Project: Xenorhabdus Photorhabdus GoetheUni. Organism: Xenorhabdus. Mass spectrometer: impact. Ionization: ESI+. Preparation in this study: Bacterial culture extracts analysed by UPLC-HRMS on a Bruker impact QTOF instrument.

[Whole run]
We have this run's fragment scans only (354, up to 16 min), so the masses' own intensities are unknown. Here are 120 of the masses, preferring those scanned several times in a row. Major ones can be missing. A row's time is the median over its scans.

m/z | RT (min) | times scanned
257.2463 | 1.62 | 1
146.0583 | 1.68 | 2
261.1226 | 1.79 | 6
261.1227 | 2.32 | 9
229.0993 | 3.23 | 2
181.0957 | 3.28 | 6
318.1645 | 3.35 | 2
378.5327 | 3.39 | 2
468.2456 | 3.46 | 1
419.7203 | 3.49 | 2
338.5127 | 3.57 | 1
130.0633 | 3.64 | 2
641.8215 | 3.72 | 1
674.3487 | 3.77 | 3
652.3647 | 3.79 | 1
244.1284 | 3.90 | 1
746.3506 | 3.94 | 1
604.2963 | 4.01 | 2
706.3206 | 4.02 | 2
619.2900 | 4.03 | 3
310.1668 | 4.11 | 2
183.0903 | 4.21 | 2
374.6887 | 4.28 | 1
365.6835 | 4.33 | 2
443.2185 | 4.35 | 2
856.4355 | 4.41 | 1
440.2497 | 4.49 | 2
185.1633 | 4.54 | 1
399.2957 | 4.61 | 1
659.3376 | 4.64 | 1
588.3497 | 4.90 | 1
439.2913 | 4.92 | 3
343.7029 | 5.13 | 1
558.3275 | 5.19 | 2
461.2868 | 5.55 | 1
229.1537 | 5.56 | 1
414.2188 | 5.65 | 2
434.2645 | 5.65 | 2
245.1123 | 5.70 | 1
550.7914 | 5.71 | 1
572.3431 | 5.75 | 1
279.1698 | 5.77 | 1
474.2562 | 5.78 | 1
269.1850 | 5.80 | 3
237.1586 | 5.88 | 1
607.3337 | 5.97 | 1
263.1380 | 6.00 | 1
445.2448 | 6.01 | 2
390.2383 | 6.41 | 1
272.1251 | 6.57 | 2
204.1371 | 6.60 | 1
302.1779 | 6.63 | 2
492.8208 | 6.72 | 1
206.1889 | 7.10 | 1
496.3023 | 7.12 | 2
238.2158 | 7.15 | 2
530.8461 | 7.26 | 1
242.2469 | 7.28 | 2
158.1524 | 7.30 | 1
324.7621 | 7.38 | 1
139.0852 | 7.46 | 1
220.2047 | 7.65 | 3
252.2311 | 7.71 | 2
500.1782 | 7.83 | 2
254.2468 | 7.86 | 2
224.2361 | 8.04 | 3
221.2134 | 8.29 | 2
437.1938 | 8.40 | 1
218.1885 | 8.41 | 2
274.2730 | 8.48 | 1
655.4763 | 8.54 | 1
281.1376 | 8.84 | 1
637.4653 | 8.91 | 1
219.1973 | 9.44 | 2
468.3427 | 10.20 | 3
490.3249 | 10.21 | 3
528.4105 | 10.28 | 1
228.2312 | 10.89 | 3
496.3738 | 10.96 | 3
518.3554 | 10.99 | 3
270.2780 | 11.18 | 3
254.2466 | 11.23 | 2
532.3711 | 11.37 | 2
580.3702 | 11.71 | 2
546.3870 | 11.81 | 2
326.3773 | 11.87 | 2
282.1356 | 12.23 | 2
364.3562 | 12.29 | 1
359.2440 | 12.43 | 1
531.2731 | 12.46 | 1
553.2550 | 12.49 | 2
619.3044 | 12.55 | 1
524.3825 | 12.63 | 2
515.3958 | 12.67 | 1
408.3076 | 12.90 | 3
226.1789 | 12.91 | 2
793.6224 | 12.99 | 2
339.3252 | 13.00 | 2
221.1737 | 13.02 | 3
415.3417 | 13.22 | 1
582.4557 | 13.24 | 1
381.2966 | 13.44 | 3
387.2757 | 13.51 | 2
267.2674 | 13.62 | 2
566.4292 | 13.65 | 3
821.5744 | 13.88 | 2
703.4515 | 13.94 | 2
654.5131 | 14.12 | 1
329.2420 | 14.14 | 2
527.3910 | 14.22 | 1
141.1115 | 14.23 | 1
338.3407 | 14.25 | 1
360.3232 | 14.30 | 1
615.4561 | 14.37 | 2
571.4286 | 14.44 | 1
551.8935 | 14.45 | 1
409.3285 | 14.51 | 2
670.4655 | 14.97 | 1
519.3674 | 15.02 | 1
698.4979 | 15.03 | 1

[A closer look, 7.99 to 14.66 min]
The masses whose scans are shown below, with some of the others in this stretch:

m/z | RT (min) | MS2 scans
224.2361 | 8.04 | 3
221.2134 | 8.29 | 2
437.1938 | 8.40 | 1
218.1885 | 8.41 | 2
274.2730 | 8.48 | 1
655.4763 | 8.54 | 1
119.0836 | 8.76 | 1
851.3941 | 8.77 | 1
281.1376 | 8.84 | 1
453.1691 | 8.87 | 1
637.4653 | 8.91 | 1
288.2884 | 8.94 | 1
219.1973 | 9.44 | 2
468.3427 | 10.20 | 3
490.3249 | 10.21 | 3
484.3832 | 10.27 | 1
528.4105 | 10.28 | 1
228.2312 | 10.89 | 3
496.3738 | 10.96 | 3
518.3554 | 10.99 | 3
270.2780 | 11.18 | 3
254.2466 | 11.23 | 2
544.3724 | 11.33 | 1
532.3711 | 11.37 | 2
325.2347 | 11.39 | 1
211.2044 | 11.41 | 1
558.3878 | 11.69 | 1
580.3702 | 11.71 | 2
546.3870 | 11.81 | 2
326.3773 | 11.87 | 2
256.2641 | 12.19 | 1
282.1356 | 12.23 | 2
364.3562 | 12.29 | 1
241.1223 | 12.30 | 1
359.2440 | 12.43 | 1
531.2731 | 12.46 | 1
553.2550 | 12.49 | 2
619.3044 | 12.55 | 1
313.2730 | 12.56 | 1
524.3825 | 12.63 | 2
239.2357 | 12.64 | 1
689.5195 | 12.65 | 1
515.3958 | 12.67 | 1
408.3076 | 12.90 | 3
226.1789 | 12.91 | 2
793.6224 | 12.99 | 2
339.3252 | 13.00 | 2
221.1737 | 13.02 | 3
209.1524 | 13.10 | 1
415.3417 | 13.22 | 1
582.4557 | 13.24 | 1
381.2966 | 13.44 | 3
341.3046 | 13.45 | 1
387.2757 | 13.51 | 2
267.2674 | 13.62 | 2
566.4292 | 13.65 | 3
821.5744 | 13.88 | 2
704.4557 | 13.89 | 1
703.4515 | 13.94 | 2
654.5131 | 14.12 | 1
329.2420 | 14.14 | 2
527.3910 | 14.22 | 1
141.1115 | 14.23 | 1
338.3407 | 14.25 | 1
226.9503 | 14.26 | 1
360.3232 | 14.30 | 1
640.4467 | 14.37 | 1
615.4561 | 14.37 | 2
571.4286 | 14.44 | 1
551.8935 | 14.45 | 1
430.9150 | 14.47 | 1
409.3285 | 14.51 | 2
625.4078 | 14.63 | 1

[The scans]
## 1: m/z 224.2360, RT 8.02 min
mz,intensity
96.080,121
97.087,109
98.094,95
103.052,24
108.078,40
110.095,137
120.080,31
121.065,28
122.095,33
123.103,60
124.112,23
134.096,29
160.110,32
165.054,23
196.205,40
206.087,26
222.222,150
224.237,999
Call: Best ion formula, uncertain: C15H30N+. A better scan would help confirm this. Confidence 0.74.
Assigned peaks: 224.237 = precursor | 196.205 = C13H26N+ loss of C2H4 | 124.112 = C8H14N+ | 110.095 = C7H12N+ | 98.094 = C6H12N+ | 96.080 = C6H10N+

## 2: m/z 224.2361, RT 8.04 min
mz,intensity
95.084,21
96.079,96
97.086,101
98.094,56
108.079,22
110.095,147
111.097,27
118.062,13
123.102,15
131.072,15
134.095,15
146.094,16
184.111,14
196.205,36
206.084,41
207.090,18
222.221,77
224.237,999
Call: Best ion formula, uncertain: C15H30N+. A better scan would help confirm this. Confidence 0.73.
Assigned peaks: 224.237 = precursor | 196.205 = C13H26N+ loss of C2H4 | 110.095 = C7H12N+ | 98.094 = C6H12N+ | 96.079 = C6H10N+ | 95.084 = C7H11+

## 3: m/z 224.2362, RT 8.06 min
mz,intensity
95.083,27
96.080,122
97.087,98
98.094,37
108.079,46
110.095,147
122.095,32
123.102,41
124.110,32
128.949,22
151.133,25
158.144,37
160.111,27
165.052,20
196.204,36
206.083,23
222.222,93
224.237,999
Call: Best ion formula, uncertain: C15H30N+.

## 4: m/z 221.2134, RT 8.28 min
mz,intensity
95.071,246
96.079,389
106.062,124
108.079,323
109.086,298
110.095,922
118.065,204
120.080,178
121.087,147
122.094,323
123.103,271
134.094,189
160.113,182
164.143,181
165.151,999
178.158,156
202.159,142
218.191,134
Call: Precursor loses C4H8 to 165.151. By mass alone: 164.143 C11H18N+. No formula scored well. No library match.

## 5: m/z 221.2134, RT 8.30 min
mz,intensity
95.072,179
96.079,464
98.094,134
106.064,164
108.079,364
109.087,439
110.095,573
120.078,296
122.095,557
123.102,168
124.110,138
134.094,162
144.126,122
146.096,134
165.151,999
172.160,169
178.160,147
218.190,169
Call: Precursor loses C4H8 to 165.151. No formula scored well. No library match.

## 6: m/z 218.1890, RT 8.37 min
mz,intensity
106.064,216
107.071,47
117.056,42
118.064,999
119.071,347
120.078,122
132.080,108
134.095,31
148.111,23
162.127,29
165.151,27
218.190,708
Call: Ion C15H24N+, likely [M+H]+ of C15H23N; structure open. Confidence 0.85. Class: Pyridines and derivatives.
Structure candidates for C15H23N [M+H]+, most likely first: 2-[(E)-dec-1-enyl]pyridine, CCCCCCCCC=Cc1ccccn1, p=0.21 | 2,6-Decamethylene pyridine, c1cc2nc(c1)CCCCCCCCCC2, p=0.04 | not listed, p=0.75
Assigned peaks: 218.190 = precursor | 132.080 = C9H10N+ loss of C6H14 | 120.078 = C8H10N+ loss of C7H14 | 118.064 = C8H8N+ | 106.064 = C7H8N+

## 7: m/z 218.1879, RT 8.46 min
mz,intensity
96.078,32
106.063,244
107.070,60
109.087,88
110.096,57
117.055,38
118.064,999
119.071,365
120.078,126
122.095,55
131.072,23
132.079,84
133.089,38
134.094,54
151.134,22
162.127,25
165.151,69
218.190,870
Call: Ion C15H24N+, likely [M+H]+ of C15H23N; structure open. Confidence 0.84. Class: Pyridines and derivatives.
Structure candidates for C15H23N [M+H]+, most likely first: 2-[(E)-dec-1-enyl]pyridine, CCCCCCCCC=Cc1ccccn1, p=0.21 | 2,6-Decamethylene pyridine, c1cc2nc(c1)CCCCCCCCCC2, p=0.04 | not listed, p=0.75
Assigned peaks: 218.190 = precursor | 134.094 = C9H12N+ loss of C6H12 | 132.079 = C9H10N+ loss of C6H14 | 122.095 = C8H12N+ loss of C7H12 | 120.078 = C8H10N+ loss of C7H14 | 118.064 = C8H8N+ | 110.096 = C7H12N+ | 106.063 = C7H8N+

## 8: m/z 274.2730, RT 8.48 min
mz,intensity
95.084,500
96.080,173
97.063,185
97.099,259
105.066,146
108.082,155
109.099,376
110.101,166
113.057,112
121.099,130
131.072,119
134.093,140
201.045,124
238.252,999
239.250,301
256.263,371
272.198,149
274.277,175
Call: Best ion formula, uncertain: C16H36NO2+. Confidence 0.80.
Assigned peaks: 256.263 = C16H34NO+ loss of H2O | 238.252 = C16H32N+ loss of 2 H2O | 121.099 = C9H13+ | 109.099 = C8H13+ | 97.099 = C7H13+ | 97.063 = C6H9O+ | 96.080 = C6H10N+ | 95.084 = C7H11+

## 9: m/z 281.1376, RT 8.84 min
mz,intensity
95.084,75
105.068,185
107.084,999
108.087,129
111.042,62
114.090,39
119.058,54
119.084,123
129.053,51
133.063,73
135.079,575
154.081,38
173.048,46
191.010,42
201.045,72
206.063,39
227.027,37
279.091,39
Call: Composition C15H21O5+; not identified further. Confidence 0.99.
Structure candidates, most likely first: C=CC1=CC=C(C2OCC3OC(O)CC(O)C3O2)CC1 as [M+H]+, p=0.06 | Cc1ccc(C2OC(CO)C(O)C(C(O)CO)O2)cc1C as [M+H-H2O]+, p=0.04 | not listed, p=0.90
Assigned peaks: 135.079 = C9H11O+ | 133.063 = C9H9O+ | 129.053 = C6H9O3+ | 119.084 = C9H11+ | 111.042 = C6H7O2+ | 107.084 = C8H11+ | 105.068 = C8H9+ | 95.084 = C7H11+

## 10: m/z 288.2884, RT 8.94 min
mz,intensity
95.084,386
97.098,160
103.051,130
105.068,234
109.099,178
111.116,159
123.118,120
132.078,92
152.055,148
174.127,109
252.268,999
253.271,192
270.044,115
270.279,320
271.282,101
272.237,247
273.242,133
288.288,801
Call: Best ion formula, uncertain: C17H38NO2+. Confidence 0.80.
Assigned peaks: 288.288 = precursor | 270.279 = C17H36NO+ loss of H2O | 252.268 = C17H34N+ loss of 2 H2O | 111.116 = C8H15+ | 109.099 = C8H13+ | 95.084 = C7H11+

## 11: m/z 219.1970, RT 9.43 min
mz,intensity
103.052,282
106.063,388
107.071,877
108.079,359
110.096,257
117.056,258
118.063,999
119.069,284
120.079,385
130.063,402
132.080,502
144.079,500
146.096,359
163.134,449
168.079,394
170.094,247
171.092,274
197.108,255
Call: Precursor loses C4H8 to 163.134. No formula scored well. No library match.

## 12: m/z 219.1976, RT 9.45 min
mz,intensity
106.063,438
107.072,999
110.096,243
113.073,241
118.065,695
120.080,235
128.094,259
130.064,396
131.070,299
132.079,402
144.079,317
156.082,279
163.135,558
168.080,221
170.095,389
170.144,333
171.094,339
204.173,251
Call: Precursor loses C4H8 to 163.135. No formula scored well. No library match.

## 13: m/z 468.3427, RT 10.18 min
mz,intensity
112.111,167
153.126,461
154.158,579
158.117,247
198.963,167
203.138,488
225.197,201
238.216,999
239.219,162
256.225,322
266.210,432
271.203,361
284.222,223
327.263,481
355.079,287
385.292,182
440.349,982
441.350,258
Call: Tentatively Xefoampeptide D, CCCCCC1CC(=O)NC(CC(C)C)C(=O)NC(CC(C)C)C(=O)NC(C(C)C)C(=O)O1 or a related isomer (C25H45N3O5, [M+H]+). Confidence 0.51. Class: Peptidomimetics.
Structure candidates for C25H45N3O5 [M+H]+, most likely first: Xefoampeptide D, CCCCC1CC(=O)NC(CC(C)C)C(=O)NC(CC(C)C)C(=O)NC(C(C)(C)C)C(=O)O1, p=0.13 | CCCCCCCC1CC(=O)NC(CC(C)C)C(=O)NC(CC(C)C)C(=O)NC(C)C(=O)O1 (in silico), p=0.09 | not listed, p=0.78
Assigned peaks: 440.349 = C24H46N3O4+ loss of CO | 385.292 = C22H41O5+ loss of C3H5N3 | 284.222 = C16H30NO3+ | 266.210 = C16H28NO2+ | 256.225 = C15H30NO2+ | 238.216 = C15H28NO+ | 203.138 = C9H19N2O3+ | 158.117 = C8H16NO2+ | 154.158 = C10H20N+ | 153.126 = C10H17O+ | 112.111 = C7H14N+

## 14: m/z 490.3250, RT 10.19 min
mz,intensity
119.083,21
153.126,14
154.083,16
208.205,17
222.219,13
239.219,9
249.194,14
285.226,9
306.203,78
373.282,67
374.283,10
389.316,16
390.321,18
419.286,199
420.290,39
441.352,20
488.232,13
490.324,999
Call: Elutes with scan 13, and together they fit one molecule, C25H45N3O5, as [M+H]+ there and [M+Na]+ here. The ion is then C25H45N3NaO5+.
Assigned peaks: 490.324 = precursor | 389.316 = C24H41N2O2+ | 285.226 = C17H30N2Na+ | 208.205 = C14H26N+ | 153.126 = C10H17O+

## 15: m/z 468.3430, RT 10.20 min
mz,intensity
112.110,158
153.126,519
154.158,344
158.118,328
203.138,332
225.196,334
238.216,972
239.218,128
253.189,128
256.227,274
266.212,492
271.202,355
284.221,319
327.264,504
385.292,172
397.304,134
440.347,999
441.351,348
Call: Tentatively Xefoampeptide D, CCCCCC1CC(=O)NC(CC(C)C)C(=O)NC(CC(C)C)C(=O)NC(C(C)C)C(=O)O1 or a related isomer (C25H45N3O5, [M+H]+). Confidence 0.51. Class: Peptidomimetics.
Structure candidates for C25H45N3O5 [M+H]+, most likely first: Xefoampeptide D, CCCCC1CC(=O)NC(CC(C)C)C(=O)NC(CC(C)C)C(=O)NC(C(C)(C)C)C(=O)O1, p=0.13 | CCCCCCCC1CC(=O)NC(CC(C)C)C(=O)NC(CC(C)C)C(=O)NC(C)C(=O)O1 (in silico), p=0.09 | not listed, p=0.78
Assigned peaks: 440.347 = C24H46N3O4+ loss of CO | 397.304 = C22H41N2O4+ loss of C3H5NO | 385.292 = C22H41O5+ loss of C3H5N3 | 284.221 = C16H30NO3+ | 271.202 = C14H27N2O3+ | 266.212 = C16H28NO2+ | 256.227 = C15H30NO2+ | 253.189 = C14H25N2O2+ | 238.216 = C15H28NO+ | 225.196 = C13H25N2O+ | 203.138 = C9H19N2O3+ | 158.118 = C8H16NO2+ | 154.158 = C10H20N+ | 153.126 = C10H17O+ | 112.110 = C7H14N+

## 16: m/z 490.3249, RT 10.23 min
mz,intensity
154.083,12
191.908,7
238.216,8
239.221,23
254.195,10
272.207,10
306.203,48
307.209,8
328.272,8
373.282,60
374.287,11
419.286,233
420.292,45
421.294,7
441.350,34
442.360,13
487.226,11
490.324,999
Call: Elutes with scan 13, and the two masses fit one molecule, C25H45N3O5, as [M+H]+ there and [M+Na]+ here. So this ion is probably C25H45N3NaO5+.
Assigned peaks: 490.324 = precursor | 154.083 = C6H13NNaO2+

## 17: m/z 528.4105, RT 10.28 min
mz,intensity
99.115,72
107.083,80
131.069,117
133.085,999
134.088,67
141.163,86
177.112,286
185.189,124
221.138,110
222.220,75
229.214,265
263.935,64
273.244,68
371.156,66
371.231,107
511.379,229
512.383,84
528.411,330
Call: Ion C26H58NO9+, likely [M+NH4]+ of C26H54O9; structure open. Confidence 0.92. Class: Organooxygen compounds.
Structure candidates for C26H54O9 [M+NH4]+, most likely first: CCCCCCCCCCOCCOCCOCCOCCOCCOCCOCCOCCO, p=0.53 | CC(C)CCCCCCCOCCOCCOCCOCCOCCOCCOCCOCCO, p=0.04 | not listed, p=0.43
Assigned peaks: 528.411 = precursor | 511.379 = C26H55O9+ loss of NH3 | 229.214 = C14H29O2+ | 222.220 = C15H28N+ | 185.189 = C12H25O+ | 177.112 = C8H17O4+ | 141.163 = C10H21+ | 133.085 = C6H13O3+ | 131.069 = C6H11O3+ | 107.083 = C8H11+ | 99.115 = C7H15+

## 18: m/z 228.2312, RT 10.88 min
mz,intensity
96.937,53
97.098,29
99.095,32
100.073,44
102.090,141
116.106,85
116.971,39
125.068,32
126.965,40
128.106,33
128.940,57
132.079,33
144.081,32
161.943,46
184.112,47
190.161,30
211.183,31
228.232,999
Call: Best ion formula, uncertain: C14H30NO+.

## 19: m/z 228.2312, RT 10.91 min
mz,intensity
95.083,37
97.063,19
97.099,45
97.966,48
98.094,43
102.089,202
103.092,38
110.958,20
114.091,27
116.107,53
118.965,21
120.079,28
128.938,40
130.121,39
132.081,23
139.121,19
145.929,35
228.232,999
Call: Best ion formula, uncertain: C14H30NO+. Confidence 0.72.
Structure candidates for C14H29NO [M+H]+, most likely first: Tetradecanamide, CCCCCCCCCCCCCC(N)=O, p=0.26 | NN-Dimethyllauramide, CCCCCCCCCCCC(=O)N(C)C, p=0.08 | CC(=O)NCCCCCCCCCC(C)C (in silico), p=0.03 | not listed, p=0.63
Assigned peaks: 228.232 = precursor | 130.121 = C7H16NO+ loss of C7H14 | 116.107 = C6H14NO+ | 114.091 = C6H12NO+ | 102.089 = C5H12NO+ | 98.094 = C6H12N+ | 97.099 = C7H13+ | 97.063 = C6H9O+ | 95.083 = C7H11+

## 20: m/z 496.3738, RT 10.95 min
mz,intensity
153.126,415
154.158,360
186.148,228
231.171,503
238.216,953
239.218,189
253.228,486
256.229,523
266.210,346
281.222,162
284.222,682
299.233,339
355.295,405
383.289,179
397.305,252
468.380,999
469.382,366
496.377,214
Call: Level 2: Xefoampeptide B | C27H49N3O5 | [M+H]+ | CCCCCCCC1CC(=O)NC(CC(C)C)C(=O)NC(CC(C)C)C(=O)NC(C(C)C)C(=O)O1 A positional isomer or stereoisomer could give the same spectrum. Compound class: Organic acids and derivatives / Peptidomimetics.
Assigned peaks: 299.233 = C16H31N2O3+ | 284.222 = C16H30NO3+ | 281.222 = C16H29N2O2+ | 266.210 = C16H28NO2+ | 238.216 = C15H28NO+ | 231.171 = C16H23O+ | 186.148 = C10H20NO2+ | 154.158 = C10H20N+ | 153.126 = C10H17O+

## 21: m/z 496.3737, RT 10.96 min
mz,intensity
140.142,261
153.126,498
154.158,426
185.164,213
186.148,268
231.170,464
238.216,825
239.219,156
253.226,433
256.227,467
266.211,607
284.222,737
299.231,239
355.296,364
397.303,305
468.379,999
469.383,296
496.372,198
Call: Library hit: Xefoampeptide B; C27H49N3O5; [M+H]+; CCCCCCCC1CC(=O)NC(CC(C)C)C(=O)NC(CC(C)C)C(=O)NC(C(C)C)C(=O)O1. Regioisomers cannot be ruled out by MS2. (Organic acids and derivatives > Peptidomimetics).
Assigned peaks: 496.372 = precursor | 468.379 = C26H50N3O4+ loss of CO | 397.303 = C22H41N2O4+ loss of C5H9NO | 299.231 = C16H31N2O3+ | 284.222 = C16H30NO3+ | 266.211 = C16H28NO2+ | 256.227 = C15H30NO2+ | 253.226 = C15H29N2O+ | 238.216 = C15H28NO+ | 186.148 = C10H20NO2+ | 185.164 = C10H21N2O+ | 154.158 = C10H20N+ | 153.126 = C10H17O+ | 140.142 = C9H18N+

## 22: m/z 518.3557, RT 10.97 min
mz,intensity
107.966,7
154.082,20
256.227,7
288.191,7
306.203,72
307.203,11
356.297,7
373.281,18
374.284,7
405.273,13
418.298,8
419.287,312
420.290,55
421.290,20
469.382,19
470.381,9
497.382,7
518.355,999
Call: Appears at about the same time as scan 20, and together they fit one molecule, C27H49N3O5, as [M+H]+ there and [M+Na]+ here. So this ion is probably C27H49N3NaO5+.

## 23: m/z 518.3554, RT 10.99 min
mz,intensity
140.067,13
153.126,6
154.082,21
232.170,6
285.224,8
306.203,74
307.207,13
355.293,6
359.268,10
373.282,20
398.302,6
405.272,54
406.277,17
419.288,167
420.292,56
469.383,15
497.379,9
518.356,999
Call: Comes out with scan 20, and together they fit one molecule, C27H49N3O5, as [M+H]+ there and [M+Na]+ here. That would make the ion C27H49N3NaO5+.
Assigned peaks: 518.356 = precursor | 140.067 = C5H11NNaO2+

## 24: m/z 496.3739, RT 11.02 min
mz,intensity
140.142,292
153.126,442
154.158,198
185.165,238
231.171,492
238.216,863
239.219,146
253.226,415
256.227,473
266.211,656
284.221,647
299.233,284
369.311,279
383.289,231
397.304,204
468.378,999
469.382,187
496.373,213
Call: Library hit: Xefoampeptide B; C27H49N3O5; [M+H]+; CCCCCCCC1CC(=O)NC(CC(C)C)C(=O)NC(CC(C)C)C(=O)NC(C(C)C)C(=O)O1. Regioisomers cannot be ruled out by MS2. (Organic acids and derivatives > Peptidomimetics).
Assigned peaks: 496.373 = precursor | 468.378 = C26H50N3O4+ loss of CO | 397.304 = C22H41N2O4+ loss of C5H9NO | 299.233 = C16H31N2O3+ | 284.221 = C16H30NO3+ | 266.211 = C16H28NO2+ | 256.227 = C15H30NO2+ | 253.226 = C15H29N2O+ | 238.216 = C15H28NO+ | 231.171 = C16H23O+ | 185.165 = C10H21N2O+ | 154.158 = C10H20N+ | 153.126 = C10H17O+ | 140.142 = C9H18N+

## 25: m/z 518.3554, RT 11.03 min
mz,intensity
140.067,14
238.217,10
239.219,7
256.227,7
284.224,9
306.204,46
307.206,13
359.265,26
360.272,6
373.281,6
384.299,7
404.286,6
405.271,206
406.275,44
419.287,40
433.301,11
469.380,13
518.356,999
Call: Comes out with scan 20, and together they fit one molecule, C27H49N3O5, as [M+H]+ there and [M+Na]+ here. So this ion is probably C27H49N3NaO5+.

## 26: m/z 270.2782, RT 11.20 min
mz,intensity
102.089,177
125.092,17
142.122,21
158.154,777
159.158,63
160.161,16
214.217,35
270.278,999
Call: Ion C17H36NO+, likely [M+H]+ of C17H35NO; structure open. Confidence 0.95.
Structure candidates for C17H35NO [M+H]+, most likely first: N-octylnonanamide, CCCCCCCCNC(=O)CCCCCCCC, p=0.14 | N-(2-ethylhexyl)-3,5,5-trimethylhexanamide, CCCCC(CC)CNC(=O)CC(C)CC(C)(C)C, p=0.09 | 7-methyl-N-octyloctanamide, CCCCCCCCNC(=O)CCCCCC(C)C, p=0.06 | not listed, p=0.71
Assigned peaks: 270.278 = precursor | 214.217 = C13H28NO+ loss of C4H8 | 158.154 = C9H20NO+ | 102.089 = C5H12NO+

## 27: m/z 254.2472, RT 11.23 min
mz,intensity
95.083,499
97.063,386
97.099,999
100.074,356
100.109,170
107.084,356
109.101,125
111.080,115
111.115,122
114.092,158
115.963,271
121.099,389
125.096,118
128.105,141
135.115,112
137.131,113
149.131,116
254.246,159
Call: Composition C16H32NO+; not identified further. Confidence 1.00.
Assigned peaks: 254.246 = precursor | 137.131 = C10H17+ | 135.115 = C10H15+ | 128.105 = C7H14NO+ | 125.096 = C8H13O+ | 121.099 = C9H13+ | 114.092 = C6H12NO+ | 111.115 = C8H15+ | 111.080 = C7H11O+ | 109.101 = C8H13+ | 107.084 = C8H11+ | 100.074 = C5H10NO+ | 97.099 = C7H13+ | 97.063 = C6H9O+ | 95.083 = C7H11+

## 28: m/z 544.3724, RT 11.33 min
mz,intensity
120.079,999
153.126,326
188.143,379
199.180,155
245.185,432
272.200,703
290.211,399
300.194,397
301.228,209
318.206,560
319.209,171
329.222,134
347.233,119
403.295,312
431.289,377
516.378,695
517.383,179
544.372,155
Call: Ion C31H50N3O5+, likely [M+H]+ of C31H49N3O5; structure open. Confidence 0.99. Class: Peptidomimetics.
Assigned peaks: 544.372 = precursor | 516.378 = C30H50N3O4+ loss of CO | 347.233 = C20H31N2O3+ | 329.222 = C20H29N2O2+ | 318.206 = C19H28NO3+ | 301.228 = C19H29N2O+ | 300.194 = C19H26NO2+ | 290.211 = C18H28NO2+ | 272.200 = C18H26NO+ | 199.180 = C11H23N2O+ | 188.143 = C13H18N+ | 153.126 = C10H17O+ | 120.079 = C8H10N+

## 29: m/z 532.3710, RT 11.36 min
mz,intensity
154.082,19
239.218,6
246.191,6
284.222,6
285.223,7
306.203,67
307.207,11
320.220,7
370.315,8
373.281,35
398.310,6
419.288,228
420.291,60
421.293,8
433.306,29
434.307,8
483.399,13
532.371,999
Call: Best ion formula, uncertain: C28H51N3NaO5+. Confidence 0.60.
Assigned peaks: 532.371 = precursor | 433.306 = C25H41N2O4+

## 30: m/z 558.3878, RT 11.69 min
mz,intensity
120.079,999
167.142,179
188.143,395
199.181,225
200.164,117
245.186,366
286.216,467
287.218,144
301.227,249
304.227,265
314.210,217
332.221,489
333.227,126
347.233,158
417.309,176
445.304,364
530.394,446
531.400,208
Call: Ion C32H52N3O5+, likely [M+H]+ of C32H51N3O5; structure open. Confidence 0.99. Class: Peptidomimetics.
Assigned peaks: 530.394 = C31H52N3O4+ loss of CO | 347.233 = C20H31N2O3+ | 332.221 = C20H30NO3+ | 314.210 = C20H28NO2+ | 304.227 = C19H30NO2+ | 301.227 = C19H29N2O+ | 286.216 = C19H28NO+ | 200.164 = C11H22NO2+ | 188.143 = C13H18N+ | 167.142 = C11H19O+ | 120.079 = C8H10N+

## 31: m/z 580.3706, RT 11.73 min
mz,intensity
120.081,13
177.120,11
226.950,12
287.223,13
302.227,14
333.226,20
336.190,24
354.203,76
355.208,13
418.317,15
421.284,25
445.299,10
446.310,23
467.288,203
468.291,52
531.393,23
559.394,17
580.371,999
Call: Elutes with scan 30, and together they fit one molecule, C32H51N3O5, as [M+H]+ there and [M+Na]+ here. So this ion is probably C32H51N3NaO5+.
Assigned peaks: 580.371 = precursor | 302.227 = C16H32NO4+ | 177.120 = C7H17N2O3+ | 120.081 = C8H10N+

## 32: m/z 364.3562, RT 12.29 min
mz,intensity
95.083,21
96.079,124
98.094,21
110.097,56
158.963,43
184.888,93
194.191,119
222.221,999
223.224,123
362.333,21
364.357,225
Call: Formula candidates: C24H46NO+, score 0.79. The first would be C24H45NO as [M+H]+. If C24H46NO+: assigned ions: 222.221 C15H28N+, 110.097 C7H12N+, 96.079 C6H10N+. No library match.

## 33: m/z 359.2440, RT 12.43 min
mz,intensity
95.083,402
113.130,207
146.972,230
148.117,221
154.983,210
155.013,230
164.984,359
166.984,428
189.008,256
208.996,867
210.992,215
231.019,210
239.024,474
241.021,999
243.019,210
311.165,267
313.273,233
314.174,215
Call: By mass alone: 113.130 C8H17+. No formula scored well. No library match.

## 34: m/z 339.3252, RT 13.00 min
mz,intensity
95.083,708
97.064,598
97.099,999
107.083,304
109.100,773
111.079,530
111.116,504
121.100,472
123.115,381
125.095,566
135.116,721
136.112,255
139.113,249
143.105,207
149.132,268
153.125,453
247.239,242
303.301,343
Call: Ion C22H43O2+, likely [M+H]+ of C22H42O2; structure open. Confidence 0.70.
Assigned peaks: 303.301 = C22H39+ loss of 2 H2O | 153.125 = C10H17O+ | 149.132 = C11H17+ | 143.105 = C8H15O2+ | 135.116 = C10H15+ | 125.095 = C8H13O+ | 123.115 = C9H15+ | 121.100 = C9H13+ | 111.116 = C8H15+ | 111.079 = C7H11O+ | 109.100 = C8H13+ | 107.083 = C8H11+ | 97.099 = C7H13+ | 97.064 = C6H9O+ | 95.083 = C7H11+

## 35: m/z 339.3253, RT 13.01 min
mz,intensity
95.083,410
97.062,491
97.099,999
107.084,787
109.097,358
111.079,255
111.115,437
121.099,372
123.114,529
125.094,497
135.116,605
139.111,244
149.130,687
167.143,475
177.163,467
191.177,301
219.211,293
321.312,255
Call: Composition C22H43O2+; not identified further. Confidence 1.00.
Assigned peaks: 321.312 = C22H41O+ loss of H2O | 177.163 = C13H21+ | 167.143 = C11H19O+ | 149.130 = C11H17+ | 139.111 = C9H15O+ | 135.116 = C10H15+ | 125.094 = C8H13O+ | 123.114 = C9H15+ | 121.099 = C9H13+ | 111.115 = C8H15+ | 111.079 = C7H11O+ | 107.084 = C8H11+ | 97.099 = C7H13+ | 97.062 = C6H9O+ | 95.083 = C7H11+

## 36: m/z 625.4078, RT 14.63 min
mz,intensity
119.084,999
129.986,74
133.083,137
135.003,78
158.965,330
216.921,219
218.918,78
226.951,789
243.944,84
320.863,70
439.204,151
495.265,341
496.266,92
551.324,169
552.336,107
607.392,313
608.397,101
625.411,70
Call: Precursor loses H2O to 607.392. No formula scored well. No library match.

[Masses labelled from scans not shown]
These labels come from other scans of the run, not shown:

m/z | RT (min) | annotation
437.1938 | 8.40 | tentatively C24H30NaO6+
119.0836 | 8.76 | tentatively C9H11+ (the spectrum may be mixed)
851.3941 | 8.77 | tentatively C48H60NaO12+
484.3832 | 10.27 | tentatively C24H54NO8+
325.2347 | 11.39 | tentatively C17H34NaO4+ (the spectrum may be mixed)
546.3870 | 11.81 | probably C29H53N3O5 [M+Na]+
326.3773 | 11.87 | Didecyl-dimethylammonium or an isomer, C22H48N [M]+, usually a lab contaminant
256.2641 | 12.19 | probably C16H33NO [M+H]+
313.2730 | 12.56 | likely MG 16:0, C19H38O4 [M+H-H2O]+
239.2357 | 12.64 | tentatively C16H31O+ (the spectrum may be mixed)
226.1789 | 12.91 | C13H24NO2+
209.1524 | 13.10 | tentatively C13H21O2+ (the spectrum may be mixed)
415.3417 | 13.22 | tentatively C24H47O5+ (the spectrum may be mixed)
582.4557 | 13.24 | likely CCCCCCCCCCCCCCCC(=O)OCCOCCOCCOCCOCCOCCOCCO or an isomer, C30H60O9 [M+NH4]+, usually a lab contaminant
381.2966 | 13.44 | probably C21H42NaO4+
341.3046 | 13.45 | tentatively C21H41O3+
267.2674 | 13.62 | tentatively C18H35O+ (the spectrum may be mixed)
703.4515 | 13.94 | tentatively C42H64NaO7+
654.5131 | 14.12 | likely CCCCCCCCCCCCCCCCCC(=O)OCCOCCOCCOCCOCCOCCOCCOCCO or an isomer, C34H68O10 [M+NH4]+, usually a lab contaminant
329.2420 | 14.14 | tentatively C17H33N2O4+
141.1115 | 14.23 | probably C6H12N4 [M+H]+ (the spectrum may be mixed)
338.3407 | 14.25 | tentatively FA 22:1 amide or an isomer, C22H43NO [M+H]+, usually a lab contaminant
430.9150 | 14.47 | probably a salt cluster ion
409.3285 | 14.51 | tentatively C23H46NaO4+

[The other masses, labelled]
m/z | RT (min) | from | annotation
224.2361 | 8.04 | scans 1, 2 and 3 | tentatively C15H30N+
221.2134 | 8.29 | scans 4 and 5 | unassigned
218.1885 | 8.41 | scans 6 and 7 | probably C15H23N [M+H]+
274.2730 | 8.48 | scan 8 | tentatively C16H36NO2+
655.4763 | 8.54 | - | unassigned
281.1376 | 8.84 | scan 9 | C15H21O5+
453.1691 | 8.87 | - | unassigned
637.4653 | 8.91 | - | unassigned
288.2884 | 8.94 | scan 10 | tentatively C17H38NO2+
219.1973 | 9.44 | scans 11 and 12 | unassigned
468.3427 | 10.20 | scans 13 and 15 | tentatively Xefoampeptide D or an isomer, C25H45N3O5 [M+H]+
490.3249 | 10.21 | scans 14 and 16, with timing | probably [M+Na]+ of the molecule that gives 468.3427 (tentatively Xefoampeptide D or an isomer)
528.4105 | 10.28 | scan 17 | probably C26H54O9 [M+NH4]+
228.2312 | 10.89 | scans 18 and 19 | tentatively C14H30NO+
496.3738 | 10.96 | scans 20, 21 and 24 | putatively Xefoampeptide B or an isomer, C27H49N3O5 [M+H]+
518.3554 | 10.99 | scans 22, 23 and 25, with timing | probably [M+Na]+ of the molecule that gives 496.3738 (putatively Xefoampeptide B or an isomer)
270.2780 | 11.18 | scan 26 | probably C17H35NO [M+H]+
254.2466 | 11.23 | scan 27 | C16H32NO+
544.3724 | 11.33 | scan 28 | probably C31H49N3O5 [M+H]+
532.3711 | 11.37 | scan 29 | tentatively C28H51N3NaO5+
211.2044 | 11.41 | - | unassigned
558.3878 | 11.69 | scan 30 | probably C32H51N3O5 [M+H]+
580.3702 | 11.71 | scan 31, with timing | probably [M+Na]+ of the molecule that gives 558.3878 (C32H51N3O5)
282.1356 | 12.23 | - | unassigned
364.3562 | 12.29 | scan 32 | unassigned
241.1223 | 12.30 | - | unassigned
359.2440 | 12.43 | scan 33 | unassigned
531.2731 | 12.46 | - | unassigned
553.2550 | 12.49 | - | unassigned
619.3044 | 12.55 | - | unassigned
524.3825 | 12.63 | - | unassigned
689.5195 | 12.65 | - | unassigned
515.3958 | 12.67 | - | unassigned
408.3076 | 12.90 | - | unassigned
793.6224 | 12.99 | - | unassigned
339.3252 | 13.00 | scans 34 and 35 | probably C22H42O2 [M+H]+
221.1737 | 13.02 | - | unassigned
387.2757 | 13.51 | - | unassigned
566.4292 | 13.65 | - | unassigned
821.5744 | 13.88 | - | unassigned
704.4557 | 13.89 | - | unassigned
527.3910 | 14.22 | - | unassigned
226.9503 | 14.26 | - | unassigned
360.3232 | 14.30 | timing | probably [M+Na]+ of the molecule that gives 338.3407 (tentatively FA 22:1 amide or an isomer), usually a lab contaminant
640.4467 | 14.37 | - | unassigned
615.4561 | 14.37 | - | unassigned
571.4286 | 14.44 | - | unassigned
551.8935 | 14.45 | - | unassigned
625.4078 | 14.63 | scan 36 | unassigned

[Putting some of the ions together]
- At 10.20 min, 2 masses probably come from one molecule, tentatively Xefoampeptide D or an isomer (C25H45N3O5): 468.3427 [M+H]+ and 490.3249 [M+Na]+.
- At 10.96 min, 2 masses probably come from one molecule, putatively Xefoampeptide B or an isomer (C27H49N3O5): 496.3738 [M+H]+ and 518.3554 [M+Na]+.
- At 11.69 min, 2 masses probably come from one molecule, C32H51N3O5: 558.3878 [M+H]+ and 580.3702 [M+Na]+.
- At 14.25 min, 2 masses probably come from one molecule, tentatively FA 22:1 amide or an isomer (C22H43NO), usually a lab contaminant: 338.3407 [M+H]+ and 360.3232 [M+Na]+.